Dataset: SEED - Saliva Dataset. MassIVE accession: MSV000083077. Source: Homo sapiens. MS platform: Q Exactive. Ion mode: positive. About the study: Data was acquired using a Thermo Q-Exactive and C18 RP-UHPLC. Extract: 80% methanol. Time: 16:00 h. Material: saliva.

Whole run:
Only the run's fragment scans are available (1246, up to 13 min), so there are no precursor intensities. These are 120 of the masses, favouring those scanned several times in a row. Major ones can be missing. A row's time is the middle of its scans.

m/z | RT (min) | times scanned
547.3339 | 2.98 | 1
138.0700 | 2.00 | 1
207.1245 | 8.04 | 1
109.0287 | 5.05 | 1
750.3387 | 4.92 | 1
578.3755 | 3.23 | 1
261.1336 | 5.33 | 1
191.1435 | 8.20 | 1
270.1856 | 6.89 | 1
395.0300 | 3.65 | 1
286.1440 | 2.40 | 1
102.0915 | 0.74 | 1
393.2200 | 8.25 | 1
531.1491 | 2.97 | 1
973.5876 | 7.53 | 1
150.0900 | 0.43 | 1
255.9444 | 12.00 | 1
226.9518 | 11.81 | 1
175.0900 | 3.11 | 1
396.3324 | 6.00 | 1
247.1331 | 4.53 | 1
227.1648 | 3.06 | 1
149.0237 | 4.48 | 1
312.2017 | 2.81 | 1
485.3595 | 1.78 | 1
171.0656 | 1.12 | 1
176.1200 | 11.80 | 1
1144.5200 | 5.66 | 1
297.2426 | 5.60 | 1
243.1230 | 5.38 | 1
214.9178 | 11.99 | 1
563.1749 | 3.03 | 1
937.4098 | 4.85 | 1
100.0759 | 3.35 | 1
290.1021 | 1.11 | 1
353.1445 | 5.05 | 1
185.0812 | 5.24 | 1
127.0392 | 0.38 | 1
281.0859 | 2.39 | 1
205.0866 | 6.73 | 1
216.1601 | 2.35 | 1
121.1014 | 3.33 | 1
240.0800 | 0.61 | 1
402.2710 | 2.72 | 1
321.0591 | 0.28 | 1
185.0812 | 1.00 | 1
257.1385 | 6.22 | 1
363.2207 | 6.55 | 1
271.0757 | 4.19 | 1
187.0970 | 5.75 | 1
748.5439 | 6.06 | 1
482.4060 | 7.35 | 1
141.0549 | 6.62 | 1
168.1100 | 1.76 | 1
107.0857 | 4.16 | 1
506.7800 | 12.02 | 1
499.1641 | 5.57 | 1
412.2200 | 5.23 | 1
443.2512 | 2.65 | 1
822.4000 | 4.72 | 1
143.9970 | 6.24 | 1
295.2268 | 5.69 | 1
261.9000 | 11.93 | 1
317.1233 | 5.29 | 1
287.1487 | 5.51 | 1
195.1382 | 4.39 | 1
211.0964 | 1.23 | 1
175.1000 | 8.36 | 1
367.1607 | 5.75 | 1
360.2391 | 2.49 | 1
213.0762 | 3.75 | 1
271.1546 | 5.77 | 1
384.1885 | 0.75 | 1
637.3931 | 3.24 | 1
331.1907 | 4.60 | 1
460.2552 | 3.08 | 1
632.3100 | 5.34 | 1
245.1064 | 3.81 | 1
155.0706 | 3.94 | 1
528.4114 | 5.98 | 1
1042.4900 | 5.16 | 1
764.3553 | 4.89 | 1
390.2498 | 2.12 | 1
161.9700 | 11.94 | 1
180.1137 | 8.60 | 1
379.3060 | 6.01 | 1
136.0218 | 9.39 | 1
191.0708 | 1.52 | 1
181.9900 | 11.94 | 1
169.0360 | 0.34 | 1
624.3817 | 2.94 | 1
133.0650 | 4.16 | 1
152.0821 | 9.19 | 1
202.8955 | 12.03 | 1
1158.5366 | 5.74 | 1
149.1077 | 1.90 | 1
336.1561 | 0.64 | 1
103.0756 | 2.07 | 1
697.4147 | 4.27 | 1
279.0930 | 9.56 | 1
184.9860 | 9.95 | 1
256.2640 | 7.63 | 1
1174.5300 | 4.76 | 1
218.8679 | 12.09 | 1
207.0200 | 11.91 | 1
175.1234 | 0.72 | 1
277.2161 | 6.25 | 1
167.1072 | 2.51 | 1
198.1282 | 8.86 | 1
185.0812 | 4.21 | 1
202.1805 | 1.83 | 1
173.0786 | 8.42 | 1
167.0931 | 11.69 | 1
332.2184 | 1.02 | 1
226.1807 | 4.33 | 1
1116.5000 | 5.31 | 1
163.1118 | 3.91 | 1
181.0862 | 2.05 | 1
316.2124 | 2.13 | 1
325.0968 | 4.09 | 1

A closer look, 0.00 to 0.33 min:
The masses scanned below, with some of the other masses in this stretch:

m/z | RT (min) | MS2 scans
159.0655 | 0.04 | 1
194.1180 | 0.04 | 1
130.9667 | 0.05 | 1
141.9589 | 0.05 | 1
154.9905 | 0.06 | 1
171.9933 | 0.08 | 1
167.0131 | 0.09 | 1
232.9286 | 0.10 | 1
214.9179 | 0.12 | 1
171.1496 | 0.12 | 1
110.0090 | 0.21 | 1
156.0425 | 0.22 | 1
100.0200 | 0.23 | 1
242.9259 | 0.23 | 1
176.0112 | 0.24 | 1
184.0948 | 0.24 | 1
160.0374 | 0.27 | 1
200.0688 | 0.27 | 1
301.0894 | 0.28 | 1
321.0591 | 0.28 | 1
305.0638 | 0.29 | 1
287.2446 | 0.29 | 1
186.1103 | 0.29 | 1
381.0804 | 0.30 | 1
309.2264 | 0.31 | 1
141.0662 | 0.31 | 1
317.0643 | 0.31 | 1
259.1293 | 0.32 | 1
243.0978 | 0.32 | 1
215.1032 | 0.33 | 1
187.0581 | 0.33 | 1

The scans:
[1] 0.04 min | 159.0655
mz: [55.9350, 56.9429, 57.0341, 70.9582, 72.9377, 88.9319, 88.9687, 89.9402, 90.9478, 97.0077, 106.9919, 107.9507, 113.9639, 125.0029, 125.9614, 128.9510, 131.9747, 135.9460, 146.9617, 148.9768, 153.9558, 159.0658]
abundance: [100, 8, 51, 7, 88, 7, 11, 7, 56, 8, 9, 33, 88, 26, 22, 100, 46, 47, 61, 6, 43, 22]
Tentative composition C7H11O4+. A better scan would help confirm this. Some main peaks are unassigned, so the spectrum may be mixed.

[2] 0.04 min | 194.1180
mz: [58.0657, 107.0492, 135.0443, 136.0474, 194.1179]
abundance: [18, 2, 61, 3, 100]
Tentatively (4-carboxyphenyl)methyl-trimethylazanium, C[N+](C)(C)Cc1ccc(C(=O)O)cc1 (C11H16NO2, [M]+).
Ranked candidates for C11H16NO2 [M]+: 58% (4-carboxyphenyl)methyl-trimethylazanium, C[N+](C)(C)Cc1ccc(C(=O)O)cc1; 6% (3-carboxyphenyl)methyl-trimethylazanium, C[N+](C)(C)Cc1cccc(C(=O)O)c1; 36% other
Fragment ions: 194.1179 = C11H16NO2+ (precursor); 135.0443 = C8H7O2+ (C3H9N lost); 58.0657 = C3H8N+ (C8H8O2 lost)

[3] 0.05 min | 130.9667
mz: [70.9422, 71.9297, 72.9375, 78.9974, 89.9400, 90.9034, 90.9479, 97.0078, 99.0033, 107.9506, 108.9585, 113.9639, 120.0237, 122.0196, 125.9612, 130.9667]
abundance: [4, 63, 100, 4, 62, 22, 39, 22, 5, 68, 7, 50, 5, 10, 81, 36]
Reads as iron adduct ion (FeC2H5NO2+).

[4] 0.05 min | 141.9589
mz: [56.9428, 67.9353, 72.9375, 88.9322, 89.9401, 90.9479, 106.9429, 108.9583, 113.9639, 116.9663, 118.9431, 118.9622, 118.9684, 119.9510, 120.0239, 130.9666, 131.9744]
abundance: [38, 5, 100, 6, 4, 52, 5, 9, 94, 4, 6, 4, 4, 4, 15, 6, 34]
Likely inorganic or metal-containing ion.

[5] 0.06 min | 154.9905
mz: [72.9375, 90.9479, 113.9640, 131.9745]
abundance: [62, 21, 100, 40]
Likely inorganic or metal-containing ion.

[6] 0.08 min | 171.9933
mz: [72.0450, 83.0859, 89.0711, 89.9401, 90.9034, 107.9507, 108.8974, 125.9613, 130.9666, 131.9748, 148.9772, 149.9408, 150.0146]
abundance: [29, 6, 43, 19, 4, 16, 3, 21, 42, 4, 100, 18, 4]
Likely inorganic or metal-containing ion.

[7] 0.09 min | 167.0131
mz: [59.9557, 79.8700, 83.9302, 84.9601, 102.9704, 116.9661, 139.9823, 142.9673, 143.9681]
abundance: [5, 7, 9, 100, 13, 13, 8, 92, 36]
Likely inorganic or metal-containing ion. A better scan would help confirm this.

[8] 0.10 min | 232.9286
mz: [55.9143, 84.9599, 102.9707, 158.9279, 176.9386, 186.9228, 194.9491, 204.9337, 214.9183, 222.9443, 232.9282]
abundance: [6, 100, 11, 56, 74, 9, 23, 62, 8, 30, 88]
Likely inorganic or metal-containing ion.

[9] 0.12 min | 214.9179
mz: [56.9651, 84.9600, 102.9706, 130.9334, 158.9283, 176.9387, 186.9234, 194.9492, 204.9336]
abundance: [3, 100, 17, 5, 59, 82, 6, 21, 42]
Likely inorganic or metal-containing ion.

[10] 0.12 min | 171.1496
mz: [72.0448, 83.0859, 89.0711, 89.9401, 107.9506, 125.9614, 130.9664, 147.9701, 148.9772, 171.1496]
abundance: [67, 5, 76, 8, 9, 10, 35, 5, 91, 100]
Tentative composition C9H19N2O+.
Fragment ions: 171.1496 = C9H19N2O+ (precursor); 89.0711 = C3H9N2O+ (C6H10 lost); 83.0859 = C6H11+ (C3H8N2O lost); 72.0448 = C3H6NO+ (C6H13N lost)

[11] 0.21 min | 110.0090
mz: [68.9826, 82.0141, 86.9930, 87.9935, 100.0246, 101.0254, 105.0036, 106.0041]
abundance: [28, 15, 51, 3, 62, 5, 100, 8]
Reads as magnesium adduct ion (MgC3H4NO2+).

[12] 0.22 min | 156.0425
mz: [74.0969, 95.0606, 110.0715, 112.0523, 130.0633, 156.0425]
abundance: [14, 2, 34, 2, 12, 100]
Likely inorganic or metal-containing ion. A better scan would help confirm this.

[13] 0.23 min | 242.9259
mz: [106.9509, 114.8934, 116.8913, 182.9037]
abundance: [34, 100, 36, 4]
Likely inorganic or metal-containing ion.

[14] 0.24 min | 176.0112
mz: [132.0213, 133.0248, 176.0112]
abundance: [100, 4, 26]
Tentative composition C7H7KNO2+. This ion alone may not settle the call.
Fragment ions: 176.0112 = C7H7KNO2+ (precursor); 132.0213 = C6H7KN+ (CO2 lost)

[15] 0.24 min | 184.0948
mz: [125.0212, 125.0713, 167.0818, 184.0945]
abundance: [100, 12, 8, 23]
Tentatively Carnitine, C[N+](C)(C)CC(O)CC(=O)O (C7H15NO3, [M+Na]+).
Ranked candidates: 66% Carnitine, C[N+](C)(C)CC(O)CC(=O)O as [M+Na]+; 3% C[N+](C)(C)C(CO)CC(=O)[O-] as [M+Na]+ (in silico); 31% other
Fragment ions: 184.0945 = C7H15NNaO3+ (precursor); 125.0212 = C4H6NaO3+ (C3H9N lost)

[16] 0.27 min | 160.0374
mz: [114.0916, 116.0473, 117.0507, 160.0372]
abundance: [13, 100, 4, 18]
Ion C7H7NNaO2+, likely [M+Na]+ of C7H7NO2; structure open.
Ranked candidates for C7H7NO2 [M+Na]+: 26% 3-Methylpicolinic acid, Cc1cccnc1C(=O)O; 6% 6-methylpyridine-2-carboxylic acid, Cc1cccc(C(=O)O)n1; 3% Methyl nicotinate, COC(=O)c1cccnc1; 65% other
Fragment ions: 160.0372 = C7H7NNaO2+ (precursor); 116.0473 = C6H7NNa+ (CO2 lost)

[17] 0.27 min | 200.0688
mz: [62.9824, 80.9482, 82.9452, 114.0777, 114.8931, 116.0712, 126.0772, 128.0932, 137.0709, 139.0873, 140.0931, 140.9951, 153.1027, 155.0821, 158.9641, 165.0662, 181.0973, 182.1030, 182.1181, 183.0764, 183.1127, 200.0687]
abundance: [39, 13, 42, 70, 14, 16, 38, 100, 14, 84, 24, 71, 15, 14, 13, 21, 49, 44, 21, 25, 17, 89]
Appears at about the same time as scan 15, and the two masses fit one molecule, C7H15NO3, as [M+Na]+ there and [M+K]+ here. So this ion is probably C7H15KNO3+.

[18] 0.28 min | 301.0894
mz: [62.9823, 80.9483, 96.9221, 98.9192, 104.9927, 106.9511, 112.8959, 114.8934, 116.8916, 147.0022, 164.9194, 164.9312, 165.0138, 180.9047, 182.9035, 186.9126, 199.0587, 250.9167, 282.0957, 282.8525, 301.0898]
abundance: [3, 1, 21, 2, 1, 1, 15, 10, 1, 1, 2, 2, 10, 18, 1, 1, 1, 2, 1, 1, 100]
Tentative composition C11H18NaO8+. This ion alone may not settle the call.

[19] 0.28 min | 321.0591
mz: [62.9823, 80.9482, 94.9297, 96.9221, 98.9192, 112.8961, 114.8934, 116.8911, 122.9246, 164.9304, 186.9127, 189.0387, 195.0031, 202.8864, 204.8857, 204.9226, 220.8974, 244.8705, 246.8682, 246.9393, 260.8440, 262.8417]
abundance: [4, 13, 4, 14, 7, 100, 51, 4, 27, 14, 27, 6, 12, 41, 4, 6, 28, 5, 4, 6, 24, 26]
Likely inorganic or metal-containing ion.

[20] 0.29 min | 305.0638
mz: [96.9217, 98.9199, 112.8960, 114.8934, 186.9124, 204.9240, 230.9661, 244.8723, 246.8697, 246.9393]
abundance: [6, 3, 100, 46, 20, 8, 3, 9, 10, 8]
Likely inorganic or metal-containing ion.

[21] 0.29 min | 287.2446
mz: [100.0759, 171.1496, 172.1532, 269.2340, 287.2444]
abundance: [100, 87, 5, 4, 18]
[M+H]+ of C14H30N4O2, probably N1,N12-Diacetylspermine, CC(=O)NCCCNCCCCNCCCNC(C)=O. Likely class: Carboximidic acids and derivatives.
Ranked candidates for C14H30N4O2 [M+H]+: 73% N1,N12-Diacetylspermine, CC(=O)NCCCNCCCCNCCCNC(C)=O; 27% other
Fragment ions: 287.2444 = C14H31N4O2+ (precursor); 269.2340 = C14H29N4O+ (H2O lost); 171.1496 = C9H19N2O+ (piece *CCCCNCCCNC(C)=O); 100.0759 = C5H10NO+ (piece *CCCNC(C)=O)

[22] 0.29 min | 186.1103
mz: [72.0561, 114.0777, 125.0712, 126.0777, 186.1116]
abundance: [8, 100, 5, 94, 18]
The ion is C7H17NNaO3+. This ion alone may not settle the call. Some main peaks are unassigned, so the spectrum may be mixed.

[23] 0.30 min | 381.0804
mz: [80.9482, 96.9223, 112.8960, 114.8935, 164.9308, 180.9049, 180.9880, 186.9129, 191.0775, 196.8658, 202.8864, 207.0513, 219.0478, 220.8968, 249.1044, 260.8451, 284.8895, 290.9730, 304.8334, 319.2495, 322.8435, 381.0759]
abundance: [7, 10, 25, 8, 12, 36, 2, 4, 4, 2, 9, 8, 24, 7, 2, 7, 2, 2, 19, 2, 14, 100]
Likely inorganic or metal-containing ion.

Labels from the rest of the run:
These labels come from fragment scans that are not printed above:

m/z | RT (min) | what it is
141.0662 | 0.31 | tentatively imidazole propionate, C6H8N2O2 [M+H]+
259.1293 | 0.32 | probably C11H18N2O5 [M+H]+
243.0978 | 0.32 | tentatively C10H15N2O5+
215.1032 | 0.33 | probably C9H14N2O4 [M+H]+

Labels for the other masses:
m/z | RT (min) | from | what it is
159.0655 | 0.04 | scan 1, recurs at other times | tentatively C7H11O4+ (the spectrum may be mixed) (perhaps background, or a peak's tail)
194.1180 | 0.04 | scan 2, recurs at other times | tentatively (4-carboxyphenyl)methyl-trimethylazanium, C11H16NO2 [M]+, usually a lab contaminant (perhaps background, or a peak's tail)
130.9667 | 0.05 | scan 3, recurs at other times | probably an iron adduct ion (perhaps background, or a peak's tail)
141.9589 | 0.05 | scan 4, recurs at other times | probably an inorganic or metal-containing ion (perhaps background, or a peak's tail)
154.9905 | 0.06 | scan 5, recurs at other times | probably an inorganic or metal-containing ion (perhaps background, or a peak's tail)
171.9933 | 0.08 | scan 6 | probably an inorganic or metal-containing ion
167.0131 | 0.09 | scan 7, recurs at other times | probably an inorganic or metal-containing ion (perhaps background, or a peak's tail)
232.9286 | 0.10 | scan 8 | probably an inorganic or metal-containing ion
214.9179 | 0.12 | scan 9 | probably an inorganic or metal-containing ion
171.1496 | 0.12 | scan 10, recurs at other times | tentatively C9H19N2O+ (perhaps background, or a peak's tail)
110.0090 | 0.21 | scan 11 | probably a magnesium adduct ion
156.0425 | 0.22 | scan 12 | probably an inorganic or metal-containing ion
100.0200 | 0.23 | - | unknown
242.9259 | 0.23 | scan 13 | probably an inorganic or metal-containing ion
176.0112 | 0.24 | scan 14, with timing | probably [M+K]+ of the molecule that gives 160.0374 (C7H7NO2)
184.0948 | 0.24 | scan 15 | tentatively Carnitine, C7H15NO3 [M+Na]+
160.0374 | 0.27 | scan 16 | probably C7H7NO2 [M+Na]+
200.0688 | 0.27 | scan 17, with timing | probably [M+K]+ of the molecule that gives 184.0948 (tentatively Carnitine)
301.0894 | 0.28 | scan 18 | tentatively C11H18NaO8+
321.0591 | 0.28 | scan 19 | probably an inorganic or metal-containing ion
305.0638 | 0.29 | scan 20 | probably an inorganic or metal-containing ion
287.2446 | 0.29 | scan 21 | likely N1,N12-Diacetylspermine, C14H30N4O2 [M+H]+
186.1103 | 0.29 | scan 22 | probably C7H17NNaO3+ (the spectrum may be mixed)
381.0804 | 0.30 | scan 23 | probably an inorganic or metal-containing ion
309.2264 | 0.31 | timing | probably [M+Na]+ of the molecule that gives 287.2446 (likely N1,N12-Diacetylspermine)
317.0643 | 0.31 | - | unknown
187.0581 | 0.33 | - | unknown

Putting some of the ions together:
- At 0.24 min, 2 masses probably come from one molecule, tentatively Carnitine (C7H15NO3): 184.0948 [M+Na]+ and 200.0688 [M+K]+.
- At 0.27 min, 2 masses probably come from one molecule, C7H7NO2: 160.0374 [M+Na]+ and 176.0112 [M+K]+.
- At 0.29 min, 2 masses probably come from one molecule, likely N1,N12-Diacetylspermine (C14H30N4O2): 287.2446 [M+H]+ and 309.2264 [M+Na]+.